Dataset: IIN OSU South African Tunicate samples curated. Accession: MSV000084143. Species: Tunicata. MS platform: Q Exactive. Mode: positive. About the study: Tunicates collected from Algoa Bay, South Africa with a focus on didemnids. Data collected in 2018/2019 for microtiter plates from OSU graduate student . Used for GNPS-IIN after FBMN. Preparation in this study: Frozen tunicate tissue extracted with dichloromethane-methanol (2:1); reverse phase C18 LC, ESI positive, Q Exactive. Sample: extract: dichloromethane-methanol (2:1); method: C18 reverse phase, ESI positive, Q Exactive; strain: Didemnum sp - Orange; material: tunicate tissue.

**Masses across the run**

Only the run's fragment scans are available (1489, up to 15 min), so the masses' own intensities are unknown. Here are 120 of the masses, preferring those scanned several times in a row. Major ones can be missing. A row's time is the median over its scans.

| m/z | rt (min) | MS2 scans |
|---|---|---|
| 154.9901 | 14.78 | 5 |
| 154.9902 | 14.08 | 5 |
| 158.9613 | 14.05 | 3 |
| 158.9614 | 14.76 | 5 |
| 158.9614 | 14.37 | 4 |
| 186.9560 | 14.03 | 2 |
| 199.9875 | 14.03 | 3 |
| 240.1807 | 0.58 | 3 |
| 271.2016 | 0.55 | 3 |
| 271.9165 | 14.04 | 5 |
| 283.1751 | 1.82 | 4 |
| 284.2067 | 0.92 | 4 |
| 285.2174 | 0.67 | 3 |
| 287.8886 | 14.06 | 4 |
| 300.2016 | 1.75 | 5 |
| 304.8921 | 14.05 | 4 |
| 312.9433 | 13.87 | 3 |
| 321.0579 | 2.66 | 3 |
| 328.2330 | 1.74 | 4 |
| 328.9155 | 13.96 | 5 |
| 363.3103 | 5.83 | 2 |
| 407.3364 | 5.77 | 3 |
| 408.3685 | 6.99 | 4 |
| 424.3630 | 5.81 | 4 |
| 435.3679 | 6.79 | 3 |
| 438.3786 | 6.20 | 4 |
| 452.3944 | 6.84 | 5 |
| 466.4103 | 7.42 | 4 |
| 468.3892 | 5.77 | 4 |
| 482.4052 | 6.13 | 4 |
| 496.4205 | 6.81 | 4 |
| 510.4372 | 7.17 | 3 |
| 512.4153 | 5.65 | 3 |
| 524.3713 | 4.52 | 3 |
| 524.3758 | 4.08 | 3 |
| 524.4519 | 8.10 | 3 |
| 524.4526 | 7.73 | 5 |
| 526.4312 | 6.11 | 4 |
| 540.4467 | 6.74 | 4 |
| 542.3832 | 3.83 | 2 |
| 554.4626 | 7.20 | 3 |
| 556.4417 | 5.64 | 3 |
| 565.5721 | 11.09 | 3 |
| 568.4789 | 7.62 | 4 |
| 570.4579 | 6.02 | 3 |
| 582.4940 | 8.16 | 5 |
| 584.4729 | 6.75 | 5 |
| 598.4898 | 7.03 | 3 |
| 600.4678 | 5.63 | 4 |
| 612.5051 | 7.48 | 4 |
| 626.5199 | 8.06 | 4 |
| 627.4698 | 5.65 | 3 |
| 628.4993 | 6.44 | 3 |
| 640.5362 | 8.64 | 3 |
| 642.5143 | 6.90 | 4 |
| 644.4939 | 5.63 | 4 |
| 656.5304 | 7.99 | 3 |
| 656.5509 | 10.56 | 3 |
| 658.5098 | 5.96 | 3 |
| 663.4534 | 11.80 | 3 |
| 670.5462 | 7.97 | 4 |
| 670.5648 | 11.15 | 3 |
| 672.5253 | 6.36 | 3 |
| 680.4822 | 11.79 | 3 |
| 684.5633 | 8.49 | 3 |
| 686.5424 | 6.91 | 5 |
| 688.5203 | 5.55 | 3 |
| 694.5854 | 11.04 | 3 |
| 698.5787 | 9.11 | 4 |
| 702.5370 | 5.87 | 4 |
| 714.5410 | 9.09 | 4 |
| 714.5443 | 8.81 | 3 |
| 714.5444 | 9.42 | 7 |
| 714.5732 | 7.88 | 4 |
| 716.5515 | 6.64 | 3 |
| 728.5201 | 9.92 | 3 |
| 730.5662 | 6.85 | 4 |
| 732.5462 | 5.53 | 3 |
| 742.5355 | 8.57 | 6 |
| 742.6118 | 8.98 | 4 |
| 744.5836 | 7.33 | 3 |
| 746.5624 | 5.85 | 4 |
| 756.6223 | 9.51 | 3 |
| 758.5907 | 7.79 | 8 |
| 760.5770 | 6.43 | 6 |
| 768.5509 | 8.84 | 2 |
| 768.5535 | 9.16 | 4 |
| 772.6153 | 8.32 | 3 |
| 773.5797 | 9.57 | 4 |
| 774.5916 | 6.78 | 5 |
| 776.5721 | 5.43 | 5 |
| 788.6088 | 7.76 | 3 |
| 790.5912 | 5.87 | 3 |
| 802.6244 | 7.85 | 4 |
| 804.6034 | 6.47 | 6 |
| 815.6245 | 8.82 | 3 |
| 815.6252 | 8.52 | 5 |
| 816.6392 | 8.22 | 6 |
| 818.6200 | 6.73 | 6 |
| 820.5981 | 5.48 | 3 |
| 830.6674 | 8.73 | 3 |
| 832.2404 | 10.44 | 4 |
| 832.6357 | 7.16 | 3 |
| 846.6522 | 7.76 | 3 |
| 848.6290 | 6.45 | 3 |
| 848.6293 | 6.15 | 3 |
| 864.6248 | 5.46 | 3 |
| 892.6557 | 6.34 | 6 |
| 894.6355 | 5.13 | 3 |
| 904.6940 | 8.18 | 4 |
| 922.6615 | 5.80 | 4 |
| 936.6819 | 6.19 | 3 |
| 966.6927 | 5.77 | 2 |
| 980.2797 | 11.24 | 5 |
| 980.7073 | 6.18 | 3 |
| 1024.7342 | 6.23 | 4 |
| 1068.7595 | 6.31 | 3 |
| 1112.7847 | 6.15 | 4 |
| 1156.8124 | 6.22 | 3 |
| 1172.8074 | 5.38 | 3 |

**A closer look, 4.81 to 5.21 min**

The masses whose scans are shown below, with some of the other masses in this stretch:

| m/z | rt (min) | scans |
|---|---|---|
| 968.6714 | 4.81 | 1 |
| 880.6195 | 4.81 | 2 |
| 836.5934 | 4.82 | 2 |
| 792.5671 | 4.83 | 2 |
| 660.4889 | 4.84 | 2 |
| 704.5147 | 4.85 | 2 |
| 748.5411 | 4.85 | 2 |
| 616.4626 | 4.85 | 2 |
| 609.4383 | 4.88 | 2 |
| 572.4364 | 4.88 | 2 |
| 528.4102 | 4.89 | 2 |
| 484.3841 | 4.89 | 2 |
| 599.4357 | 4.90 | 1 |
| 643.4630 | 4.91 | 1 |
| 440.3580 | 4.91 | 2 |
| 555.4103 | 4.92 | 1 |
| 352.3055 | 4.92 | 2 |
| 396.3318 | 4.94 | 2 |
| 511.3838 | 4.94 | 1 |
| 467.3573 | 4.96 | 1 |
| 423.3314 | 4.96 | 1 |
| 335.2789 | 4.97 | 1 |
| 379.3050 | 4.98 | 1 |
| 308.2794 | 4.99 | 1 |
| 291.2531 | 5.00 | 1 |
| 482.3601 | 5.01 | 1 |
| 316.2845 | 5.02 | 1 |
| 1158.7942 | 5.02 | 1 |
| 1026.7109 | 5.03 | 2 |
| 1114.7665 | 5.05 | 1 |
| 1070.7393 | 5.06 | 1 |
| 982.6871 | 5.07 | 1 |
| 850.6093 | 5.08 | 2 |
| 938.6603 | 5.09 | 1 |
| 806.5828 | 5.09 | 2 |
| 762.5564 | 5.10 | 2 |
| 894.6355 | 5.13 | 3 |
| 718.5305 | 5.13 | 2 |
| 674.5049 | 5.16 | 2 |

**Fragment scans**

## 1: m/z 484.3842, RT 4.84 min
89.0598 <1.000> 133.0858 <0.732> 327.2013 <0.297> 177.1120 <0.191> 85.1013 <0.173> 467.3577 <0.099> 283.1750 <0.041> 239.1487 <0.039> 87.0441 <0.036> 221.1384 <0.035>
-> [M+NH4]+ of C24H50O8; a weak lead is CCCCCCCCCCOCCOCCOCCOCCOCCOCCOCCO or something close to it. (p = 0.65).
Peaks:
  467.3577 = C24H51O8+ loss of NH3
  327.2013 = C14H31O8+
  283.1750 = C12H27O7+
  89.0598 = C4H9O2+
  85.1013 = C6H13+

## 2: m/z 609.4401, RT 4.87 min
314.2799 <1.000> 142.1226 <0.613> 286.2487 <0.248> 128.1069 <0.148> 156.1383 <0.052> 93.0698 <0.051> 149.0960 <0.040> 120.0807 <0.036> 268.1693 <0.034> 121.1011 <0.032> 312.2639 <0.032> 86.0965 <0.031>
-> Best ion formula, uncertain: C36H57N4O4+. (p = 0.51).
Peaks:
  314.2799 = C17H36N3O2+
  286.2487 = C15H32N3O2+
  156.1383 = C9H18NO+
  142.1226 = C8H16NO+
  128.1069 = C7H14NO+
  93.0698 = C7H9+

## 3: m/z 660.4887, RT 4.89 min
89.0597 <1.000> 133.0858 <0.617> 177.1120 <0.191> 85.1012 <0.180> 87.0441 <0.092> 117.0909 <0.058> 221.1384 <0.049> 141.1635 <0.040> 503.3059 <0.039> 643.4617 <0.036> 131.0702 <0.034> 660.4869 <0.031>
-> [M+NH4]+ of C32H66O12; a weak lead is CCCCCCCCCCOCCOCCOCCOCCOCCOCCOCCOCCOCCOCCOCCO or something close to it. (p = 0.60). Class: Organooxygen compounds.
Peaks:
  660.4869 = precursor
  221.1384 = C10H21O5+
  117.0909 = C6H13O2+
  89.0597 = C4H9O2+
  87.0441 = C4H7O2+
  85.1012 = C6H13+

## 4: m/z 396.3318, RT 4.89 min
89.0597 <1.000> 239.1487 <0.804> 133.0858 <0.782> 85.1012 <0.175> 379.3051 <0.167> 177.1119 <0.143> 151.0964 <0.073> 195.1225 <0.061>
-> [M+NH4]+ of C20H42O6; a weak lead is 2-[2-[2-[2-(2-decoxyethoxy)ethoxy]ethoxy]ethoxy]ethanol, CCCCCCCCCCOCCOCCOCCOCCOCCO or something close to it. (p = 0.57). Class: Organooxygen compounds.
Peaks:
  379.3051 = C20H43O6+ loss of NH3
  239.1487 = C10H23O6+
  195.1225 = C8H19O5+
  151.0964 = C6H15O4+
  89.0597 = C4H9O2+
  85.1012 = C6H13+

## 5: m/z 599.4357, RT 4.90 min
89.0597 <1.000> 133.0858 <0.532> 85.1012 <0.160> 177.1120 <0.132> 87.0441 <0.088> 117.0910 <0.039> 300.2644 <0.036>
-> [M+H]+ of C30H62O11; a weak lead is CCCCCCCCCCOCCOCCOCCOCCOCCOCCOCCOCCOCCOCCO or something close to it. (p = 0.59). Class: Organooxygen compounds.
Peaks:
  89.0597 = C4H9O2+
  87.0441 = C4H7O2+
  85.1012 = C6H13+

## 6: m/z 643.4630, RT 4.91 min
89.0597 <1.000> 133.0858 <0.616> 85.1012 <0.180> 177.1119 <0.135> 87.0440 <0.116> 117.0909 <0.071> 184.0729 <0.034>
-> Appears at about the same time as scan 3, and together they fit one molecule, C32H66O12, as [M+NH4]+ there and [M+H]+ here. That would make the ion C32H67O12+.
Peaks:
  117.0909 = C6H13O2+
  89.0597 = C4H9O2+
  87.0440 = C4H7O2+
  85.1012 = C6H13+

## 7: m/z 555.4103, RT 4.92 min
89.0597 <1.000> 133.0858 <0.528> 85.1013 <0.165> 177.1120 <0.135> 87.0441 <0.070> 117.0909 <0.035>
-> The ion is C28H59O10+. (p = 1.00).
Peaks:
  89.0597 = C4H9O2+
  87.0441 = C4H7O2+
  85.1013 = C6H13+

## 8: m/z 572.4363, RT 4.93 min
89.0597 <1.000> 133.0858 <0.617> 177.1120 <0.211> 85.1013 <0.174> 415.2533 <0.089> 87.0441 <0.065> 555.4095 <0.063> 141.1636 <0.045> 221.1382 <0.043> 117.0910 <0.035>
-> [M+NH4]+ of C28H58O10; a weak lead is CCCCCCCCCCOCCOCCOCCOCCOCCOCCOCCOCCOCCO or something close to it. (p = 0.52).
Peaks:
  555.4095 = C28H59O10+ loss of NH3
  415.2533 = C18H39O10+
  221.1382 = C10H21O5+
  141.1636 = C10H21+
  89.0597 = C4H9O2+
  87.0441 = C4H7O2+
  85.1013 = C6H13+

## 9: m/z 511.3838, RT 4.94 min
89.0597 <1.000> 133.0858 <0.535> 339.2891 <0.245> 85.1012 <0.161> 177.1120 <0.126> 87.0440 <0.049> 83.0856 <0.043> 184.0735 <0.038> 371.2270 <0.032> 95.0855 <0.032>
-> [M+H]+ of C26H54O9; a weak lead is CCCCCCCCCCOCCOCCOCCOCCOCCOCCOCCOCCO or something close to it. (p = 0.59).
Peaks:
  89.0597 = C4H9O2+
  87.0440 = C4H7O2+
  85.1012 = C6H13+
  83.0856 = C6H11+

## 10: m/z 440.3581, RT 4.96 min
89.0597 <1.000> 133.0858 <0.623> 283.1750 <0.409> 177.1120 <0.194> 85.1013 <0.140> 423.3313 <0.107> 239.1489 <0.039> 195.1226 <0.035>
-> Likely formula C22H46O7 ([M+NH4]+, ion C22H50NO7+). (p = 0.98). Class: Organooxygen compounds.
Ranked candidates for C22H46O7 [M+NH4]+:
  CCCCCCCCCCOCCOCCOCCOCCOCCOCCO 0.45
  CC(C)CCCCCCCOCCOCCOCCOCCOCCOCCO 0.06
  none of these 0.49
Peaks:
  423.3313 = C22H47O7+ loss of NH3
  283.1750 = C12H27O7+
  89.0597 = C4H9O2+
  85.1013 = C6H13+

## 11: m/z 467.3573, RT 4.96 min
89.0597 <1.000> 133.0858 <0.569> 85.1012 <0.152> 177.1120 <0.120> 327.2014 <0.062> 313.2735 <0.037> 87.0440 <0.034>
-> Comes out with scan 1, and the two masses fit one molecule, C24H50O8, as [M+NH4]+ there and [M+H]+ here. That would make the ion C24H51O8+.
Ranked candidates for C24H50O8 [M+H]+:
  CCCCCCCCCCOCCOCCOCCOCCOCCOCCOCCO 0.47
  none of these 0.53
Peaks:
  327.2014 = C14H31O8+
  89.0597 = C4H9O2+
  85.1012 = C6H13+

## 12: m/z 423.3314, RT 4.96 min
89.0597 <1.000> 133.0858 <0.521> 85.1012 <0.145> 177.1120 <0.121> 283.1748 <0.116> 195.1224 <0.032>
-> Elutes with scan 10, and the two masses fit one molecule, C22H46O7, as [M+NH4]+ there and [M+H]+ here. [M+H]+ of C22H46O7; a weak lead is CCCCCCCCCCOCCOCCOCCOCCOCCOCCO or something close to it. (p = 0.63).
Peaks:
  283.1748 = C12H27O7+
  89.0597 = C4H9O2+
  85.1012 = C6H13+

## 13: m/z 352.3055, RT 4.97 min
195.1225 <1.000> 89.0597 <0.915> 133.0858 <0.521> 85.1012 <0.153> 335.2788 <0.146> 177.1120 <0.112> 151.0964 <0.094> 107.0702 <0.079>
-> Likely formula C18H38O5 ([M+NH4]+, ion C18H42NO5+). (p = 0.98). Class: Organooxygen compounds.
Ranked candidates for C18H38O5 [M+NH4]+:
  2-[2-[2-(2-decoxyethoxy)ethoxy]ethoxy]ethanol, CCCCCCCCCCOCCOCCOCCOCCO 0.37
  2-[2-[2-[2-(8-methylnonoxy)ethoxy]ethoxy]ethoxy]ethanol, CC(C)CCCCCCCOCCOCCOCCOCCO 0.05
  none of these 0.58
Peaks:
  335.2788 = C18H39O5+ loss of NH3
  195.1225 = C8H19O5+
  151.0964 = C6H15O4+
  107.0702 = C4H11O3+
  85.1012 = C6H13+

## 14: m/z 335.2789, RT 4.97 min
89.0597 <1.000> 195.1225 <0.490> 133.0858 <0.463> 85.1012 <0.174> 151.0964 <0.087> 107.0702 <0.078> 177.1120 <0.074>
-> Comes out with scan 13, and together they fit one molecule, C18H38O5, as [M+NH4]+ there and [M+H]+ here. [M+H]+ of C18H38O5; a weak lead is 2-[2-[2-(2-decoxyethoxy)ethoxy]ethoxy]ethanol, CCCCCCCCCCOCCOCCOCCOCCO or something close to it. (p = 0.56).
Peaks:
  195.1225 = C8H19O5+
  151.0964 = C6H15O4+
  107.0702 = C4H11O3+
  85.1012 = C6H13+

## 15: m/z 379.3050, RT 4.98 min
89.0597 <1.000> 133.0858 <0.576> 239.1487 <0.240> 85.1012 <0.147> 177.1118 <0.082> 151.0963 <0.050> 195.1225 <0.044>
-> Comes out with scan 4, and the two masses fit one molecule, C20H42O6, as [M+NH4]+ there and [M+H]+ here. That would make the ion C20H43O6+.
Peaks:
  239.1487 = C10H23O6+
  195.1225 = C8H19O5+
  151.0963 = C6H15O4+
  89.0597 = C4H9O2+
  85.1012 = C6H13+

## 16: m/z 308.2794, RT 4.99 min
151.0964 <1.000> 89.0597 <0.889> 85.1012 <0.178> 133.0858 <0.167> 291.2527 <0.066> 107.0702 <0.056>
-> [M+NH4]+ of C16H34O4; a weak lead is 2-[2-(2-decoxyethoxy)ethoxy]ethanol, CCCCCCCCCCOCCOCCOCCO or something close to it. (p = 0.56). Class: Organooxygen compounds.
Peaks:
  291.2527 = C16H35O4+ loss of NH3
  151.0964 = C6H15O4+
  107.0702 = C4H11O3+
  85.1012 = C6H13+

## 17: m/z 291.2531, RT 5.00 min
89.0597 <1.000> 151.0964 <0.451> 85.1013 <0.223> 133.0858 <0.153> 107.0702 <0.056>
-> Appears at about the same time as scan 16, and together they fit one molecule, C16H34O4, as [M+NH4]+ there and [M+H]+ here. That would make the ion C16H35O4+.
Peaks:
  151.0964 = C6H15O4+
  107.0702 = C4H11O3+
  85.1013 = C6H13+

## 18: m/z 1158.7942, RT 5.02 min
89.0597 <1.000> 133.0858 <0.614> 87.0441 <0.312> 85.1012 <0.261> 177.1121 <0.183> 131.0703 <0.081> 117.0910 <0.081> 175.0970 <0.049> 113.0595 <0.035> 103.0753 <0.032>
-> By mass alone: 131.0703 C6H11O3+, 117.0910 C6H13O2+, 89.0597 C4H9O2+, 87.0441 C4H7O2+, 85.1012 C6H13+.

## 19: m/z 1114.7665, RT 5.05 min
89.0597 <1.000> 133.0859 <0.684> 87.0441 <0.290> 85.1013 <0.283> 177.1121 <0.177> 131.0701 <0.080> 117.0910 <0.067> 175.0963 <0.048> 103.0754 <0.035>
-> Best ion formula, uncertain: C53H112NO22+. (p = 0.65).
Ranked candidates for C53H108O22 [M+NH4]+:
  CCCCCCCCCCCOCCOCCOCCOCCOCCOCCOCCOCCOCCOCCOCCOCCOCCOCCOCCOCCOCCOCCOCCOCCOCCO 0.32
  none of these 0.68
Peaks:
  175.0963 = C8H15O4+
  131.0701 = C6H11O3+
  117.0910 = C6H13O2+
  89.0597 = C4H9O2+
  87.0441 = C4H7O2+
  85.1013 = C6H13+

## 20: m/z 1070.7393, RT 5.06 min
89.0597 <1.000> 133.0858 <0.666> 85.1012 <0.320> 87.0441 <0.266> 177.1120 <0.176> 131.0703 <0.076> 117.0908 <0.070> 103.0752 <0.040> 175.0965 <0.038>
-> Likely formula C51H104O21 ([M+NH4]+, ion C51H108NO21+). (p = 0.74).
Peaks:
  131.0703 = C6H11O3+
  117.0908 = C6H13O2+
  89.0597 = C4H9O2+
  87.0441 = C4H7O2+
  85.1012 = C6H13+

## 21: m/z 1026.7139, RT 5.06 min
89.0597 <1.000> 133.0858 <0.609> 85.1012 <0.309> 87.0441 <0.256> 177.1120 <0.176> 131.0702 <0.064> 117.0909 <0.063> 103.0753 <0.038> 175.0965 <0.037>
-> Best ion formula, uncertain: C49H104NO20+. (p = 0.70).
Ranked candidates for C49H100O20 [M+NH4]+:
  CCCCCCCCCCCOCCOCCOCCOCCOCCOCCOCCOCCOCCOCCOCCOCCOCCOCCOCCOCCOCCOCCOCCO 0.45
  none of these 0.55
Peaks:
  131.0702 = C6H11O3+
  117.0909 = C6H13O2+
  89.0597 = C4H9O2+
  87.0441 = C4H7O2+
  85.1012 = C6H13+

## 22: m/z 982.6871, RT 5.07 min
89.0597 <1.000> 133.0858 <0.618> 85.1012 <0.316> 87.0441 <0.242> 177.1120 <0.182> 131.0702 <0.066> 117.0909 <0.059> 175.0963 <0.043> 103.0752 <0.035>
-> Likely formula C47H96O19 ([M+NH4]+, ion C47H100NO19+). (p = 0.88).
Ranked candidates for C47H96O19 [M+NH4]+:
  CCCCCCCCCCCOCCOCCOCCOCCOCCOCCOCCOCCOCCOCCOCCOCCOCCOCCOCCOCCOCCOCCO 0.44
  none of these 0.56
Peaks:
  175.0963 = C8H15O4+
  131.0702 = C6H11O3+
  117.0909 = C6H13O2+
  89.0597 = C4H9O2+
  87.0441 = C4H7O2+
  85.1012 = C6H13+

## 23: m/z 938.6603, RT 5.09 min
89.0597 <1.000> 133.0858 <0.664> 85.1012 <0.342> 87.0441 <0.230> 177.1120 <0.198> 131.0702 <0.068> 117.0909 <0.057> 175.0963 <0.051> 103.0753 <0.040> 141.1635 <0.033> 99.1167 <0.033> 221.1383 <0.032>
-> [M+NH4]+ of C45H92O18; a weak lead is CCCCCCCCCCCOCCOCCOCCOCCOCCOCCOCCOCCOCCOCCOCCOCCOCCOCCOCCOCCOCCO or something close to it. (p = 0.53). Class: Organooxygen compounds.
Peaks:
  175.0963 = C8H15O4+
  131.0702 = C6H11O3+
  117.0909 = C6H13O2+
  89.0597 = C4H9O2+
  87.0441 = C4H7O2+
  85.1012 = C6H13+

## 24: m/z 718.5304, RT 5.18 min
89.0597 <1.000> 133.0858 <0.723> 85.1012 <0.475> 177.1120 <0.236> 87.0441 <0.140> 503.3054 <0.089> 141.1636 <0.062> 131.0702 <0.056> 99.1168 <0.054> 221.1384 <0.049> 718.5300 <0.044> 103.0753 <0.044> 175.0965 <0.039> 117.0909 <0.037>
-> Likely formula C35H72O13 ([M+NH4]+, ion C35H76NO13+). (p = 0.95). Class: Organooxygen compounds.
Ranked candidates for C35H72O13 [M+NH4]+:
  CCCCCCCCCCCOCCOCCOCCOCCOCCOCCOCCOCCOCCOCCOCCOCCO 0.48
  none of these 0.52
Peaks:
  718.5300 = precursor
  503.3054 = C22H47O12+
  221.1384 = C10H21O5+
  141.1636 = C10H21+
  131.0702 = C6H11O3+
  103.0753 = C5H11O2+
  99.1168 = C7H15+
  89.0597 = C4H9O2+
  87.0441 = C4H7O2+
  85.1012 = C6H13+

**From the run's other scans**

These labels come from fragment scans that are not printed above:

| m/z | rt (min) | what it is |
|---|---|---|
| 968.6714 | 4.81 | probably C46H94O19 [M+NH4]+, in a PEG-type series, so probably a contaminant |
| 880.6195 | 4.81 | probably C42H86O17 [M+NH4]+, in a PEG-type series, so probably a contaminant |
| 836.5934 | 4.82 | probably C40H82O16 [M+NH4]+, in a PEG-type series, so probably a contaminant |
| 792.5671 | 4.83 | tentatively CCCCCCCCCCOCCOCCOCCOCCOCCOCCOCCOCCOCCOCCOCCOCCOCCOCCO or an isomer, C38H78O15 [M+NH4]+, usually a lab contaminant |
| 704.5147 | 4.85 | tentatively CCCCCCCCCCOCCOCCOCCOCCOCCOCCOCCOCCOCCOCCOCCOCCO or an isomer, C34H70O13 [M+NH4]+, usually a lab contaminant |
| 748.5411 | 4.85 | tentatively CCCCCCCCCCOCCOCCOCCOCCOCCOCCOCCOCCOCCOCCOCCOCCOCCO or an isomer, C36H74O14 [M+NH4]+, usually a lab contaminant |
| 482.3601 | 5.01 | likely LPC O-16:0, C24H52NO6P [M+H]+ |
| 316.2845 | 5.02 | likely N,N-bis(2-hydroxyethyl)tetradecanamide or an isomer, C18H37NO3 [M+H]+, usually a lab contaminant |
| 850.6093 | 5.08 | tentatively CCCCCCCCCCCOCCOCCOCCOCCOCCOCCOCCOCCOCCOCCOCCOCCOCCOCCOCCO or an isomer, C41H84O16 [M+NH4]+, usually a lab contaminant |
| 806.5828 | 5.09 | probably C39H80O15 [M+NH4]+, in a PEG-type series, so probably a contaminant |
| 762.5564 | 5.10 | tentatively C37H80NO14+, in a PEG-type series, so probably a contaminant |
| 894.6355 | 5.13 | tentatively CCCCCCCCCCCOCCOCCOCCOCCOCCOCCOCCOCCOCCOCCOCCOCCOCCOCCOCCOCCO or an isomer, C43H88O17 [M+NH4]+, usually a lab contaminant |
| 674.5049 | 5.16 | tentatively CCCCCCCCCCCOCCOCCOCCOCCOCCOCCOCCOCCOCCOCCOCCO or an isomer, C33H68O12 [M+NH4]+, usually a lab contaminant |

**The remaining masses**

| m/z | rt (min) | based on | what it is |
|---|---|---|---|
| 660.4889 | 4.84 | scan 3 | tentatively CCCCCCCCCCOCCOCCOCCOCCOCCOCCOCCOCCOCCOCCOCCO or an isomer, C32H66O12 [M+NH4]+, usually a lab contaminant |
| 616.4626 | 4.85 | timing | probably [M+NH4]+ of the molecule that gives 599.4357 (tentatively CCCCCCCCCCOCCOCCOCCOCCOCCOCCOCCOCCOCCOCCO or an isomer), usually a lab contaminant |
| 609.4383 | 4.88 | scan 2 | tentatively C36H57N4O4+ |
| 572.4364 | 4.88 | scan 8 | tentatively CCCCCCCCCCOCCOCCOCCOCCOCCOCCOCCOCCOCCO or an isomer, C28H58O10 [M+NH4]+, usually a lab contaminant |
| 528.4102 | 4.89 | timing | probably [M+NH4]+ of the molecule that gives 511.3838 (tentatively CCCCCCCCCCOCCOCCOCCOCCOCCOCCOCCOCCO or an isomer), usually a lab contaminant |
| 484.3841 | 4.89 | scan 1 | tentatively CCCCCCCCCCOCCOCCOCCOCCOCCOCCOCCO or an isomer, C24H50O8 [M+NH4]+, usually a lab contaminant |
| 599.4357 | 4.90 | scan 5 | tentatively CCCCCCCCCCOCCOCCOCCOCCOCCOCCOCCOCCOCCOCCO or an isomer, C30H62O11 [M+H]+, usually a lab contaminant |
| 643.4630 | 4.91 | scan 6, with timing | probably [M+H]+ of the molecule that gives 660.4889 (tentatively CCCCCCCCCCOCCOCCOCCOCCOCCOCCOCCOCCOCCOCCOCCO or an isomer), usually a lab contaminant |
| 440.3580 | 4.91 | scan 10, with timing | probably [M+NH4]+ of the molecule that gives 423.3314 (tentatively CCCCCCCCCCOCCOCCOCCOCCOCCOCCO or an isomer), usually a lab contaminant |
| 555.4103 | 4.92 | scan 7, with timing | probably [M+H]+ of the molecule that gives 572.4364 (tentatively CCCCCCCCCCOCCOCCOCCOCCOCCOCCOCCOCCOCCO or an isomer), usually a lab contaminant |
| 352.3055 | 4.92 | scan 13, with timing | probably [M+NH4]+ of the molecule that gives 335.2789 (C18H38O5), usually a lab contaminant |
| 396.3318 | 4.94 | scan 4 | tentatively 2-[2-[2-[2-(2-decoxyethoxy)ethoxy]ethoxy]ethoxy]ethanol or an isomer, C20H42O6 [M+NH4]+, usually a lab contaminant |
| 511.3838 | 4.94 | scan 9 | tentatively CCCCCCCCCCOCCOCCOCCOCCOCCOCCOCCOCCO or an isomer, C26H54O9 [M+H]+, usually a lab contaminant |
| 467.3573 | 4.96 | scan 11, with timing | probably [M+H]+ of the molecule that gives 484.3841 (tentatively CCCCCCCCCCOCCOCCOCCOCCOCCOCCOCCO or an isomer), usually a lab contaminant |
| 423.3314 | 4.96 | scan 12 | tentatively CCCCCCCCCCOCCOCCOCCOCCOCCOCCO or an isomer, C22H46O7 [M+H]+, usually a lab contaminant |
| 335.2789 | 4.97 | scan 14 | tentatively 2-[2-[2-(2-decoxyethoxy)ethoxy]ethoxy]ethanol or an isomer, C18H38O5 [M+H]+, usually a lab contaminant |
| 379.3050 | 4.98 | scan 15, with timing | probably [M+H]+ of the molecule that gives 396.3318 (C20H42O6), usually a lab contaminant |
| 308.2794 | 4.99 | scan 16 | tentatively 2-[2-(2-decoxyethoxy)ethoxy]ethanol or an isomer, C16H34O4 [M+NH4]+, usually a lab contaminant |
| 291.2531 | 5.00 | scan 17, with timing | probably [M+H]+ of the molecule that gives 308.2794 (tentatively 2-[2-(2-decoxyethoxy)ethoxy]ethanol or an isomer), usually a lab contaminant |
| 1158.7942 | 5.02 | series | likely an ethoxylated polymer, one of a series with steps of C2H4O |
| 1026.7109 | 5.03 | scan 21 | tentatively C49H104NO20+, in a PEG-type series, so probably a contaminant |
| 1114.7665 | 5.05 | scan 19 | tentatively C53H112NO22+, in a PEG-type series, so probably a contaminant |
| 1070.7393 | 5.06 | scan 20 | probably C51H104O21 [M+NH4]+, in a PEG-type series, so probably a contaminant |
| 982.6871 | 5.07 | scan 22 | probably C47H96O19 [M+NH4]+, in a PEG-type series, so probably a contaminant |
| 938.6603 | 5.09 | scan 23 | tentatively CCCCCCCCCCCOCCOCCOCCOCCOCCOCCOCCOCCOCCOCCOCCOCCOCCOCCOCCOCCOCCO or an isomer, C45H92O18 [M+NH4]+, usually a lab contaminant |
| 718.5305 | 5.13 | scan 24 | probably C35H72O13 [M+NH4]+, in a PEG-type series, so probably a contaminant |

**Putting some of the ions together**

- At 4.84 min, 2 masses probably come from one molecule, tentatively CCCCCCCCCCOCCOCCOCCOCCOCCOCCOCCOCCOCCOCCOCCO or an isomer (C32H66O12), usually a lab contaminant: 660.4889 [M+NH4]+ and 643.4630 [M+H]+.
- At 4.88 min, 2 masses probably come from one molecule, tentatively CCCCCCCCCCOCCOCCOCCOCCOCCOCCOCCOCCOCCO or an isomer (C28H58O10), usually a lab contaminant: 572.4364 [M+NH4]+ and 555.4103 [M+H]+.
- At 4.89 min, 2 masses probably come from one molecule, tentatively CCCCCCCCCCOCCOCCOCCOCCOCCOCCOCCO or an isomer (C24H50O8), usually a lab contaminant: 484.3841 [M+NH4]+ and 467.3573 [M+H]+.
- At 4.90 min, 2 masses probably come from one molecule, tentatively CCCCCCCCCCOCCOCCOCCOCCOCCOCCOCCOCCOCCOCCO or an isomer (C30H62O11), usually a lab contaminant: 599.4357 [M+H]+ and 616.4626 [M+NH4]+.
- At 4.94 min, 2 masses probably come from one molecule, tentatively 2-[2-[2-[2-(2-decoxyethoxy)ethoxy]ethoxy]ethoxy]ethanol or an isomer (C20H42O6), usually a lab contaminant: 396.3318 [M+NH4]+ and 379.3050 [M+H]+.
- At 4.94 min, 2 masses probably come from one molecule, tentatively CCCCCCCCCCOCCOCCOCCOCCOCCOCCOCCOCCO or an isomer (C26H54O9), usually a lab contaminant: 511.3838 [M+H]+ and 528.4102 [M+NH4]+.
- At 4.96 min, 2 masses probably come from one molecule, tentatively CCCCCCCCCCOCCOCCOCCOCCOCCOCCO or an isomer (C22H46O7), usually a lab contaminant: 423.3314 [M+H]+ and 440.3580 [M+NH4]+.
- At 4.97 min, 2 masses probably come from one molecule, tentatively 2-[2-[2-(2-decoxyethoxy)ethoxy]ethoxy]ethanol or an isomer (C18H38O5), usually a lab contaminant: 335.2789 [M+H]+ and 352.3055 [M+NH4]+.
- At 4.99 min, 2 masses probably come from one molecule, tentatively 2-[2-(2-decoxyethoxy)ethoxy]ethanol or an isomer (C16H34O4), usually a lab contaminant: 308.2794 [M+NH4]+ and 291.2531 [M+H]+.